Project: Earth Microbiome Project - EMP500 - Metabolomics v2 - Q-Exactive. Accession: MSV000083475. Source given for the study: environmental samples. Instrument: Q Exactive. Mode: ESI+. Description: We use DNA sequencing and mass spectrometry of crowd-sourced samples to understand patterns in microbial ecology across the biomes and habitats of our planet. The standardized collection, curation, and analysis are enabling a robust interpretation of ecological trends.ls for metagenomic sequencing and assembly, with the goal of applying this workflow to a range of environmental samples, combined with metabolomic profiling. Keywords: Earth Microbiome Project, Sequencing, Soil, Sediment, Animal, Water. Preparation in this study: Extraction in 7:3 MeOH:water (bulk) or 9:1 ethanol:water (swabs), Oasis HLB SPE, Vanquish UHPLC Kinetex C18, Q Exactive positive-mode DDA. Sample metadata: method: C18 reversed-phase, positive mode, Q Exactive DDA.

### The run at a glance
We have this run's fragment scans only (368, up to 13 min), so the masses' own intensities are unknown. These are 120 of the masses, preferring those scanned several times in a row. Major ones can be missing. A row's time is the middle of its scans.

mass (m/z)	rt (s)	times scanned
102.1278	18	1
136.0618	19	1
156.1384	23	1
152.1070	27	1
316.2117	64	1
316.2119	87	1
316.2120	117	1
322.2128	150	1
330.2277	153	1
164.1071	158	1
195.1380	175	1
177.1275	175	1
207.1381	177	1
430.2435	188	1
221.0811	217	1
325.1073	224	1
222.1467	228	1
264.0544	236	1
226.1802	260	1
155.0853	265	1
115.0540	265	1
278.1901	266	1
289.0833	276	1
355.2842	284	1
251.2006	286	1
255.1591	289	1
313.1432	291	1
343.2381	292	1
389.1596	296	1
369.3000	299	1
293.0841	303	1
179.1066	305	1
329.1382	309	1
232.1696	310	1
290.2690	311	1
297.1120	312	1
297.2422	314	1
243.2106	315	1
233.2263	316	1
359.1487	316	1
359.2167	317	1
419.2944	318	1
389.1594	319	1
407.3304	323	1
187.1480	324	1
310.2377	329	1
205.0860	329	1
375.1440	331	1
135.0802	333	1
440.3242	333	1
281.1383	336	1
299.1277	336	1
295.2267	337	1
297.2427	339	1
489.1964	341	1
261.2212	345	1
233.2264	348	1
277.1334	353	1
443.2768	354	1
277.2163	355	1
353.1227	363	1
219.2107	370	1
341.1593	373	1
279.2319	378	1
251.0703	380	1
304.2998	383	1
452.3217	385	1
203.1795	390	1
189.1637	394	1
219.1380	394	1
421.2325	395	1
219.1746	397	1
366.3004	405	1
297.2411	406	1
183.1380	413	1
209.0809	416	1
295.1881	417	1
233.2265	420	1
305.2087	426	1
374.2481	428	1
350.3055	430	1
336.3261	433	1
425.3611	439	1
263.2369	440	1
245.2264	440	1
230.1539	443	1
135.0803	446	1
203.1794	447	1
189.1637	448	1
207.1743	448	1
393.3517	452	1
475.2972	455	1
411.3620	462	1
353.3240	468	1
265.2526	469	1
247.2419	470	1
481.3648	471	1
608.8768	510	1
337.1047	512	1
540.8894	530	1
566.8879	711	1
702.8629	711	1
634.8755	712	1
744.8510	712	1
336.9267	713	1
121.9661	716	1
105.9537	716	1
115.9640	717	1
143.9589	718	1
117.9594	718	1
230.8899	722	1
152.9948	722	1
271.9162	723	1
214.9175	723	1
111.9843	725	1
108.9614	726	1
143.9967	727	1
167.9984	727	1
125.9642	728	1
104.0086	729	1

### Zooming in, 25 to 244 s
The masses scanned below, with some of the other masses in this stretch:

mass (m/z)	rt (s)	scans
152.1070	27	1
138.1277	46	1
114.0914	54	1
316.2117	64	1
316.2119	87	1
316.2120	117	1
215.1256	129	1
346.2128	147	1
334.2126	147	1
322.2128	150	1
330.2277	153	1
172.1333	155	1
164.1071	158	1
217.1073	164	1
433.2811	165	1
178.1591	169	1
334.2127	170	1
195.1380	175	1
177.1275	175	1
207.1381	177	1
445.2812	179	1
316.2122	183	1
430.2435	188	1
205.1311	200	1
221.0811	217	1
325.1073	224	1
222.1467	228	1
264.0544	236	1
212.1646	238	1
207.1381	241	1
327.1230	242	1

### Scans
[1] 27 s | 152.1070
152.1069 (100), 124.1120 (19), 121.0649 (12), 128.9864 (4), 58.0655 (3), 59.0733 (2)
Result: Ion C9H14NO+, likely [M+H]+ of C9H13NO; structure open.
Peaks: m/z 58.0655 C3H8N+ (loss of C6H6O) | m/z 121.0649 C8H9O+ (loss of CH5N) | m/z 124.1120 C8H14N+ (loss of CO) | m/z 152.1069 C9H14NO+ precursor
Chance of each structure for C9H13NO [M+H]+: 5-ethylidene-3,3-dimethyl-4-methylidenepyrrolidin-2-one, C=C1C(=CC)NC(=O)C1(C)C: 0.37 | 5-ethylidene-1,2-dimethyl-2H-pyridin-6-one, CC=C1C=CC(C)N(C)C1=O: 0.11 | 2,3,3a,4,5,6-hexahydroindole-1-carbaldehyde, O=CN1CCC2CCCC=C21: 0.04 | other: 0.48

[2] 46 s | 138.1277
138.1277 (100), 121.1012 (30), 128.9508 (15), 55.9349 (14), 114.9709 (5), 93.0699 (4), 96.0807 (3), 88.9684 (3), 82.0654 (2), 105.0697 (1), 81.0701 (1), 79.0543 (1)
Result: Ion formula C9H16N+; adduct and structure open.

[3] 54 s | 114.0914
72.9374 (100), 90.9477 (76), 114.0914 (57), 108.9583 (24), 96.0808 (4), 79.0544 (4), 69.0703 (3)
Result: Ion formula probably C6H12NO+. Some main peaks are unassigned, so the spectrum may be mixed.

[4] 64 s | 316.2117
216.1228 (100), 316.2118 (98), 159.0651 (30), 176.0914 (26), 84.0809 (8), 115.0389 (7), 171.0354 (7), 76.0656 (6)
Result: Tentatively COC(=O)CCC(=O)OCCN1C(C)(C)CC(O)CC1(C)C (C16H29NO5, [M+H]+).
Peaks: m/z 84.0809 C5H10N+ | m/z 115.0389 C5H7O3+ | m/z 159.0651 C7H11O4+ | m/z 176.0914 C7H14NO4+ | m/z 216.1228 C10H18NO4+ | m/z 316.2118 C16H30NO5+ precursor
Chance of each structure for C16H29NO5 [M+H]+: COC(=O)CCC(=O)OCCN1C(C)(C)CC(O)CC1(C)C: 0.64 | C=C(CC(=O)OC)OOCCN1C(C)(C)CC(O)CC1(C)C: 0.06 | COC(=O)CCC(=O)OCCN1C(C)(C)CCC(O)C1(C)C: 0.03 | other: 0.27

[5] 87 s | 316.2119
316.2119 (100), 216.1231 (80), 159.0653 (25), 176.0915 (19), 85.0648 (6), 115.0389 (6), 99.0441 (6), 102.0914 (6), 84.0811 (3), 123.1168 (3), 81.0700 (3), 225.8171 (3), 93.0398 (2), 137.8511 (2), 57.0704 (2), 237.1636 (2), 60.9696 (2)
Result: Tentatively COC(=O)CCC(=O)OCCN1C(C)(C)CC(O)CC1(C)C (C16H29NO5, [M+H]+).
Peaks: m/z 85.0648 C5H9O+ | m/z 99.0441 C5H7O2+ | m/z 102.0914 C5H12NO+ | m/z 115.0389 C5H7O3+ | m/z 159.0653 C7H11O4+ | m/z 176.0915 C7H14NO4+ | m/z 216.1231 C10H18NO4+ | m/z 316.2119 C16H30NO5+ precursor
Chance of each structure for C16H29NO5 [M+H]+: COC(=O)CCC(=O)OCCN1C(C)(C)CC(O)CC1(C)C: 0.65 | C=C(CC(=O)OC)OOCCN1C(C)(C)CC(O)CC1(C)C: 0.06 | COC(=O)CCC(=O)OCCN1C(C)(C)CCC(O)C1(C)C: 0.03 | other: 0.26

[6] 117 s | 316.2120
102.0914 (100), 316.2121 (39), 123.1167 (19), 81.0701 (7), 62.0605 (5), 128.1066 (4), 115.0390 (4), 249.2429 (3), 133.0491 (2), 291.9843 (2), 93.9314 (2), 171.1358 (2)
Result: Ion C16H30NO5+, likely [M+H]+ of C16H29NO5; structure open. Likely class: Fatty Acyls.
Peaks: m/z 62.0605 C2H8NO+ | m/z 81.0701 C6H9+ | m/z 102.0914 C5H12NO+ | m/z 123.1167 C9H15+ | m/z 128.1066 C7H14NO+ | m/z 316.2121 C16H30NO5+ precursor
Chance of each structure for C16H29NO5 [M+H]+: COC(=O)CCC(=O)OCCN1C(C)(C)CC(O)CC1(C)C: 0.11 | CC1(C)CC(OC(=O)CCCC(=O)O)CC(C)(C)N1CCO (in silico): 0.03 | COC(=O)CCC(=O)OC1CC(C)(C)N(CCO)C(C)(C)C1 (in silico): 0.03 | other: 0.83

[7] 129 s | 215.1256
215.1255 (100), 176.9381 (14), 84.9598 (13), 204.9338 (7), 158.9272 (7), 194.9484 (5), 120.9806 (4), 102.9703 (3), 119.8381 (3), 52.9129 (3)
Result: Reads as inorganic or metal-containing ion.

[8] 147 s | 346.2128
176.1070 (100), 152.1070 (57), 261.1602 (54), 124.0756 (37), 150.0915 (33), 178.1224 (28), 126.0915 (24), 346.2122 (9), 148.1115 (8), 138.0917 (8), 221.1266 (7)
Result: Ion formula probably C19H28N3O3+.
Peaks: m/z 124.0756 C7H10NO+ | m/z 126.0915 C7H12NO+ | m/z 138.0917 C8H12NO+ | m/z 148.1115 C10H14N+ | m/z 150.0915 C9H12NO+ | m/z 152.1070 C9H14NO+ | m/z 176.1070 C11H14NO+ | m/z 178.1224 C11H16NO+ | m/z 261.1602 C15H21N2O2+ (loss of C4H7NO) | m/z 346.2122 C19H28N3O3+ precursor

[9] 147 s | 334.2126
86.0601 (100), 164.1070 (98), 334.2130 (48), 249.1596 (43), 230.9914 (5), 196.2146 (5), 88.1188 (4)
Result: Ion C18H28N3O3+, likely [M+H]+ of C18H27N3O3; structure open.
Peaks: m/z 86.0601 C4H8NO+ | m/z 164.1070 C10H14NO+ | m/z 249.1596 C14H21N2O2+ (loss of C4H7NO) | m/z 334.2130 C18H28N3O3+ precursor

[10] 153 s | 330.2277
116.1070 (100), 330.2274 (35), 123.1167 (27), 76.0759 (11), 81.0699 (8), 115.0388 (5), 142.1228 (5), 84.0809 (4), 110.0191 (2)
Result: Ion C17H32NO5+, likely [M+H]+ of C17H31NO5; structure open.
Peaks: m/z 76.0759 C3H10NO+ | m/z 81.0699 C6H9+ | m/z 84.0809 C5H10N+ | m/z 115.0388 C5H7O3+ | m/z 116.1070 C6H14NO+ | m/z 123.1167 C9H15+ | m/z 142.1228 C8H16NO+ | m/z 330.2274 C17H32NO5+ precursor
Chance of each structure for C17H31NO5 [M+H]+: COCCN1C(C)(C)CC(OC(=O)CCCC(=O)O)CC1(C)C (in silico): 0.09 | COCCN1C(C)(C)CC(OC(=O)CCC(=O)OC)CC1(C)C (in silico): 0.06 | other: 0.85

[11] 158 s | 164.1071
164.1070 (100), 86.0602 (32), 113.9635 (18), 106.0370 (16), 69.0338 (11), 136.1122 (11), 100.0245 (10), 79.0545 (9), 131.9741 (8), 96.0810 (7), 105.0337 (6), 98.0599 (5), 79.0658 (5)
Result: Ion formula C10H14NO+; adduct and structure open.
Peaks: m/z 69.0338 C4H5O+ (loss of C6H9N) | m/z 79.0545 C6H7+ (loss of C4H7NO) | m/z 86.0602 C4H8NO+ (loss of C6H6) | m/z 96.0810 C6H10N+ (loss of C4H4O) | m/z 98.0599 C5H8NO+ (loss of C5H6) | m/z 105.0337 C7H5O+ (loss of C3H9N) | m/z 136.1122 C9H14N+ (loss of CO) | m/z 164.1070 C10H14NO+ precursor

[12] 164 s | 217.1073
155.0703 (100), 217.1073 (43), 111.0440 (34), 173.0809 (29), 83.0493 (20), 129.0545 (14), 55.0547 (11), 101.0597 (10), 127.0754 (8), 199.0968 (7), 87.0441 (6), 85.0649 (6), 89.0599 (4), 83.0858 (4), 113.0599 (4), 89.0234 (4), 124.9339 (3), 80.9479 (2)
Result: Ion formula C10H17O5+; adduct and structure open.
Peaks: m/z 55.0547 C4H7+ | m/z 83.0493 C5H7O+ | m/z 83.0858 C6H11+ | m/z 85.0649 C5H9O+ | m/z 87.0441 C4H7O2+ | m/z 89.0599 C4H9O2+ | m/z 101.0597 C5H9O2+ | m/z 111.0440 C6H7O2+ | m/z 127.0754 C7H11O2+ (loss of C3H6O3) | m/z 129.0545 C6H9O3+ (loss of C4H8O2) | m/z 155.0703 C8H11O3+ (loss of C2H6O2) | m/z 173.0809 C8H13O4+ (loss of C2H4O) | m/z 199.0968 C10H15O4+ (loss of H2O) | m/z 217.1073 C10H17O5+ precursor

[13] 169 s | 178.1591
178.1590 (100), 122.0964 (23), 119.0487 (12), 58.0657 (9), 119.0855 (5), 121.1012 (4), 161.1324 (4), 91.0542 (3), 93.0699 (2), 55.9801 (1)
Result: Ion C12H20N+, likely [M+H]+ of C12H19N; structure open.
Peaks: m/z 58.0657 C3H8N+ | m/z 91.0542 C7H7+ (loss of C5H13N) | m/z 93.0699 C7H9+ (loss of C5H11N) | m/z 119.0855 C9H11+ (loss of C3H9N) | m/z 121.1012 C9H13+ (loss of C3H7N) | m/z 122.0964 C8H12N+ (loss of C4H8) | m/z 161.1324 C12H17+ (loss of NH3) | m/z 178.1590 C12H20N+ precursor

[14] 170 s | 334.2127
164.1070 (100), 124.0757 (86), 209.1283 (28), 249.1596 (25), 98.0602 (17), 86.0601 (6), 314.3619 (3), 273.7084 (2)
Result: Ion C18H28N3O3+, likely [M+H]+ of C18H27N3O3; structure open.
Peaks: m/z 86.0601 C4H8NO+ | m/z 98.0602 C5H8NO+ | m/z 124.0757 C7H10NO+ | m/z 164.1070 C10H14NO+ | m/z 209.1283 C11H17N2O2+ | m/z 249.1596 C14H21N2O2+ (loss of C4H7NO)
Chance of each structure for C18H27N3O3 [M+H]+: O=C1CCCN1C=CCC(CCN1CCCC1=O)N1CCCC1=O (in silico): 0.07 | O=C1CCCN1C1CC(N2CCCC2=O)CC(N2CCCC2=O)C1 (in silico): 0.03 | other: 0.90

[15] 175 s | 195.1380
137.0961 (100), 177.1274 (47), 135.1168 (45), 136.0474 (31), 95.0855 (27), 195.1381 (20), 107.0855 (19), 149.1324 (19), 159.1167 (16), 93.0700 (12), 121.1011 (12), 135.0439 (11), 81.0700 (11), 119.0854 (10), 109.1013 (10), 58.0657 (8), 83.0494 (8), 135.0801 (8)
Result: Ion formula C12H19O2+; adduct and structure open.
Peaks: m/z 81.0700 C6H9+ | m/z 83.0494 C5H7O+ | m/z 93.0700 C7H9+ | m/z 95.0855 C7H11+ | m/z 107.0855 C8H11+ (loss of C4H8O2) | m/z 109.1013 C8H13+ (loss of C4H6O2) | m/z 119.0854 C9H11+ (loss of C3H8O2) | m/z 121.1011 C9H13+ (loss of C3H6O2) | m/z 135.0801 C9H11O+ (loss of C3H8O) | m/z 135.1168 C10H15+ (loss of C2H4O2) | m/z 137.0961 C9H13O+ (loss of C3H6O) | m/z 149.1324 C11H17+ (loss of CH2O2) | m/z 159.1167 C12H15+ (loss of 2 H2O) | m/z 177.1274 C12H17O+ (loss of H2O) | m/z 195.1381 C12H19O2+ precursor

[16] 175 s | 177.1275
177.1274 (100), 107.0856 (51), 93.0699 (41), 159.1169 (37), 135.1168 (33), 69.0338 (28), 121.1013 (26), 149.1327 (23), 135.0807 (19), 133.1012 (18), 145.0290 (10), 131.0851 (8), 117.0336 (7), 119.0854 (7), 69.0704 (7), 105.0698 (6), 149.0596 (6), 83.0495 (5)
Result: Ion formula C12H17O+; adduct and structure open.
Peaks: m/z 69.0338 C4H5O+ | m/z 69.0704 C5H9+ | m/z 83.0495 C5H7O+ (loss of C7H10) | m/z 93.0699 C7H9+ (loss of C5H8O) | m/z 105.0698 C8H9+ (loss of C4H8O) | m/z 107.0856 C8H11+ (loss of C4H6O) | m/z 119.0854 C9H11+ (loss of C3H6O) | m/z 121.1013 C9H13+ (loss of C3H4O) | m/z 131.0851 C10H11+ (loss of C2H6O) | m/z 133.1012 C10H13+ (loss of C2H4O) | m/z 135.0807 C9H11O+ (loss of C3H6) | m/z 135.1168 C10H15+ (loss of C2H2O) | m/z 149.1327 C11H17+ (loss of CO) | m/z 159.1169 C12H15+ (loss of H2O) | m/z 177.1274 C12H17O+ precursor

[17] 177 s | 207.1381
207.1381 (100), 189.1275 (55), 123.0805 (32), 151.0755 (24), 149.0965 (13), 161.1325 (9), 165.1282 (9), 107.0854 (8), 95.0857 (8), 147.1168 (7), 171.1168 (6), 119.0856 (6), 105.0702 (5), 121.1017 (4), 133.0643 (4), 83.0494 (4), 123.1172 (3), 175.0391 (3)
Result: Ion formula C13H19O2+; adduct and structure open.
Peaks: m/z 83.0494 C5H7O+ | m/z 95.0857 C7H11+ | m/z 105.0702 C8H9+ | m/z 107.0854 C8H11+ | m/z 119.0856 C9H11+ (loss of C4H8O2) | m/z 121.1017 C9H13+ (loss of C4H6O2) | m/z 123.0805 C8H11O+ (loss of C5H8O) | m/z 123.1172 C9H15+ (loss of C4H4O2) | m/z 133.0643 C9H9O+ (loss of C4H10O) | m/z 147.1168 C11H15+ (loss of C2H4O2) | m/z 149.0965 C10H13O+ (loss of C3H6O) | m/z 151.0755 C9H11O2+ (loss of C4H8) | m/z 161.1325 C12H17+ (loss of CH2O2) | m/z 165.1282 C11H17O+ (loss of C2H2O) | m/z 171.1168 C13H15+ (loss of 2 H2O) | m/z 189.1275 C13H17O+ (loss of H2O) | m/z 207.1381 C13H19O2+ precursor
Chance of each structure for C13H18O2 [M+H]+: 4-Oxo-b-ionone, CC(=O)C=CC1=C(C)C(=O)CCC1(C)C: 0.07 | 3,5,5-trimethyl-4-[(E)-3-oxobut-1-enyl]cyclohex-2-en-1-one, CC(=O)C=CC1C(C)=CC(=O)CC1(C)C: 0.05 | CC1=CCC2(O1)C(C)=CC(=O)CC2(C)C: 0.05 | other: 0.83

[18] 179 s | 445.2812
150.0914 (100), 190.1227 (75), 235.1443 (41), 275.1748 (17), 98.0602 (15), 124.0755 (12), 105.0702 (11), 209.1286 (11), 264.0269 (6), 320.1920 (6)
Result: Ranked ion formulas (unconfirmed): C24H37N4O4+ 0.57. Top candidate: [M+H]+ of C24H36N4O4. If C24H37N4O4+: peaks explained: 275.1748 C16H23N2O2+, 235.1443 C13H19N2O2+, 209.1286 C11H17N2O2+, 190.1227 C12H16NO+, 150.0914 C9H12NO+, 124.0755 C7H10NO+, 105.0702 C8H9+, 98.0602 C5H8NO+.

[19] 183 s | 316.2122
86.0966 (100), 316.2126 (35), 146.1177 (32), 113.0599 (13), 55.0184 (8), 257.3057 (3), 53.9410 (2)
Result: Ion C16H30NO5+, likely [M+H]+ of C16H29NO5; structure open. This scan alone may not settle the call.
Peaks: m/z 55.0184 C3H3O+ | m/z 86.0966 C5H12N+ | m/z 113.0599 C6H9O2+ | m/z 146.1177 C7H16NO2+ | m/z 316.2126 C16H30NO5+ precursor
Chance of each structure for C16H29NO5 [M+H]+: CC(C)CC(NC(=O)CCCCCCCCC(=O)O)C(=O)O (in silico): 0.08 | CCC(C)C(NC(=O)CCCCCCCCC(=O)O)C(=O)O (in silico): 0.04 | other: 0.88

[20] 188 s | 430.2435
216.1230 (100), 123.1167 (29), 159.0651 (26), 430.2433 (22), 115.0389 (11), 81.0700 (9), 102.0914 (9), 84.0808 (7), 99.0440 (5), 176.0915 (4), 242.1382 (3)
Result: Ion formula C21H36NO8+; adduct and structure open. Likely class: Carboxylic acids and derivatives.
Peaks: m/z 81.0700 C6H9+ | m/z 84.0808 C5H10N+ | m/z 99.0440 C5H7O2+ | m/z 102.0914 C5H12NO+ | m/z 115.0389 C5H7O3+ | m/z 123.1167 C9H15+ | m/z 159.0651 C7H11O4+ | m/z 176.0915 C7H14NO4+ | m/z 216.1230 C10H18NO4+ | m/z 430.2433 C21H36NO8+ precursor

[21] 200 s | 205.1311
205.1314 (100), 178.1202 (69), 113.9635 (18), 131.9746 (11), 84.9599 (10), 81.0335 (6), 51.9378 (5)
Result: Ion formula probably C10H18N2NaO+.
Peaks: m/z 81.0335 C5H5O+ | m/z 178.1202 C9H17NNaO+ (loss of HCN) | m/z 205.1314 C10H18N2NaO+ precursor

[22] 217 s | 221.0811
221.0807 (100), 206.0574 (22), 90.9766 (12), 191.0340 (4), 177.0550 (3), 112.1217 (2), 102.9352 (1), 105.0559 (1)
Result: Ion C12H13O4+, likely [M+H]+ of C12H12O4; structure open. Likely class: Benzopyrans.
Peaks: m/z 177.0550 C10H9O3+ (loss of C2H4O) | m/z 191.0340 C10H7O4+ (loss of C2H6) | m/z 206.0574 C11H10O4+• | m/z 221.0807 C12H13O4+ precursor

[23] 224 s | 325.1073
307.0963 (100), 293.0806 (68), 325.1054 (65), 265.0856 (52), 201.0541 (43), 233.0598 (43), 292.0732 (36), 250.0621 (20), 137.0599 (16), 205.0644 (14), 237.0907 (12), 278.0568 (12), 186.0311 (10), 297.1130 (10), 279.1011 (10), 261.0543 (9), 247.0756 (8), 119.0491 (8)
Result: Ion formula C19H17O5+; adduct and structure open.
Peaks: m/z 119.0491 C8H7O+ | m/z 137.0599 C8H9O2+ | m/z 186.0311 C11H6O3+• | m/z 201.0541 C12H9O3+ | m/z 205.0644 C15H9O+ | m/z 233.0598 C16H9O2+ (loss of C3H8O3) | m/z 237.0907 C16H13O2+ (loss of C3H4O3) | m/z 247.0756 C17H11O2+ (loss of C2H6O3) | m/z 250.0621 C16H10O3+• | m/z 261.0543 C17H9O3+ | m/z 265.0856 C17H13O3+ (loss of C2H4O2) | m/z 278.0568 C17H10O4+• | m/z 279.1011 C18H15O3+ (loss of CH2O2) | m/z 292.0732 C18H12O4+• | m/z 293.0806 C18H13O4+ (loss of CH4O) | m/z 297.1130 C18H17O4+ (loss of CO) | m/z 307.0963 C19H15O4+ (loss of H2O) | m/z 325.1054 C19H17O5+ precursor

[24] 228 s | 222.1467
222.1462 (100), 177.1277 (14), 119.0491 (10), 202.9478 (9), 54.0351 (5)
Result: Ion formula probably C11H21NNaO2+. This ion alone may not settle the call.

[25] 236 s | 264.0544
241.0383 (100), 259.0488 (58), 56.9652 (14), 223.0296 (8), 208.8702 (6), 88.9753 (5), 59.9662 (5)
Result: Reads as metal adduct ion.

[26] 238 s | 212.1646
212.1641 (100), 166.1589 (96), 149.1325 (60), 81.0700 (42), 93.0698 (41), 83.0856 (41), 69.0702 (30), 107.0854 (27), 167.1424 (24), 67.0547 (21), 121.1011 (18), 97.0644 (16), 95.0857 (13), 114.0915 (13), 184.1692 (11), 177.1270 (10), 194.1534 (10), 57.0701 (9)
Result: Ion formula C12H22NO2+; adduct and structure open.
Peaks: m/z 57.0701 C4H9+ | m/z 67.0547 C5H7+ | m/z 69.0702 C5H9+ | m/z 81.0700 C6H9+ | m/z 83.0856 C6H11+ | m/z 93.0698 C7H9+ | m/z 95.0857 C7H11+ | m/z 97.0644 C6H9O+ | m/z 107.0854 C8H11+ | m/z 114.0915 C6H12NO+ (loss of C6H10O) | m/z 121.1011 C9H13+ (loss of C3H9NO2) | m/z 149.1325 C11H17+ (loss of CH5NO2) | m/z 166.1589 C11H20N+ (loss of CH2O2) | m/z 167.1424 C11H19O+ (loss of CH3NO) | m/z 177.1270 C12H17O+ (loss of H2O + NH3) | m/z 184.1692 C11H22NO+ (loss of CO) | m/z 194.1534 C12H20NO+ (loss of H2O) | m/z 212.1641 C12H22NO2+ precursor

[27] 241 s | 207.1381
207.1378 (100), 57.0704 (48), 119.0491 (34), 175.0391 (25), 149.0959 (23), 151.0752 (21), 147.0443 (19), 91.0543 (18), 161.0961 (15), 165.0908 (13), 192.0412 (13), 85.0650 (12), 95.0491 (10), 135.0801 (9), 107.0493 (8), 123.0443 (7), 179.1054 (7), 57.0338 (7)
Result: Ion C13H19O2+, likely [M+H]+ of C13H18O2; structure open.
Peaks: m/z 57.0338 C3H5O+ | m/z 57.0704 C4H9+ | m/z 85.0650 C5H9O+ | m/z 91.0543 C7H7+ | m/z 95.0491 C6H7O+ | m/z 107.0493 C7H7O+ | m/z 119.0491 C8H7O+ (loss of C5H12O) | m/z 123.0443 C7H7O2+ (loss of C6H12) | m/z 135.0801 C9H11O+ (loss of C4H8O) | m/z 149.0959 C10H13O+ (loss of C3H6O) | m/z 151.0752 C9H11O2+ (loss of C4H8) | m/z 161.0961 C11H13O+ (loss of C2H6O) | m/z 165.0908 C10H13O2+ (loss of C3H6) | m/z 207.1378 C13H19O2+ precursor

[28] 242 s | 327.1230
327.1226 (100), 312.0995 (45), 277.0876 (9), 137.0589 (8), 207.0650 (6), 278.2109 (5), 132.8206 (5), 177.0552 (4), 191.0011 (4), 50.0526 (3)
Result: Ion formula probably C19H19O5+.
Peaks: m/z 137.0589 C8H9O2+ | m/z 177.0552 C10H9O3+ | m/z 207.0650 C11H11O4+ | m/z 312.0995 C18H16O5+• | m/z 327.1226 C19H19O5+ precursor
Chance of each structure for C19H18O5 [M+H]+: Eucalyptin, COc1ccc(-c2cc(=O)c3c(O)c(C)c(OC)c(C)c3o2)cc1: 0.22 | other: 0.78

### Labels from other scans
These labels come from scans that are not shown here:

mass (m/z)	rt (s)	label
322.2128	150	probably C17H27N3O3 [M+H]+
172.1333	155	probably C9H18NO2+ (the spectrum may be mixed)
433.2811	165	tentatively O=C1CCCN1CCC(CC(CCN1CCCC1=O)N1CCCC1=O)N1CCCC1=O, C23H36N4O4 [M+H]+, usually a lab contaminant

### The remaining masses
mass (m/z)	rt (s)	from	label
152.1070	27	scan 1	probably C9H13NO [M+H]+
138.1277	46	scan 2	probably C9H16N+
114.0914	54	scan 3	tentatively C6H12NO+ (the spectrum may be mixed)
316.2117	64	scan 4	tentatively COC(=O)CCC(=O)OCCN1C(C)(C)CC(O)CC1(C)C, C16H29NO5 [M+H]+, usually a lab contaminant
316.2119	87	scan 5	tentatively COC(=O)CCC(=O)OCCN1C(C)(C)CC(O)CC1(C)C, C16H29NO5 [M+H]+, usually a lab contaminant
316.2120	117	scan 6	probably C16H29NO5 [M+H]+
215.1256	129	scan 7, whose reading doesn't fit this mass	not assigned
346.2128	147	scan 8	tentatively C19H28N3O3+
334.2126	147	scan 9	probably C18H27N3O3 [M+H]+
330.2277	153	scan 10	probably C17H31NO5 [M+H]+
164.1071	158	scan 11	C10H14NO+
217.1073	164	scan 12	C10H17O5+
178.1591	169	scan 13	probably C12H19N [M+H]+
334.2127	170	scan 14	probably C18H27N3O3 [M+H]+
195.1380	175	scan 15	C12H19O2+
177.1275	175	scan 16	C12H17O+
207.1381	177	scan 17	C13H19O2+
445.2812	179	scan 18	not assigned
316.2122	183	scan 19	probably C16H29NO5 [M+H]+
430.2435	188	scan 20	C21H36NO8+
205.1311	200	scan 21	tentatively C10H18N2NaO+
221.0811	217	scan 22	probably C12H12O4 [M+H]+
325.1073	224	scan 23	C19H17O5+
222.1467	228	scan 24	tentatively C11H21NNaO2+
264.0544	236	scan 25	probably a metal adduct ion
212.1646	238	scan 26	C12H22NO2+
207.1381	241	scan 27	probably C13H18O2 [M+H]+
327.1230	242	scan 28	tentatively C19H19O5+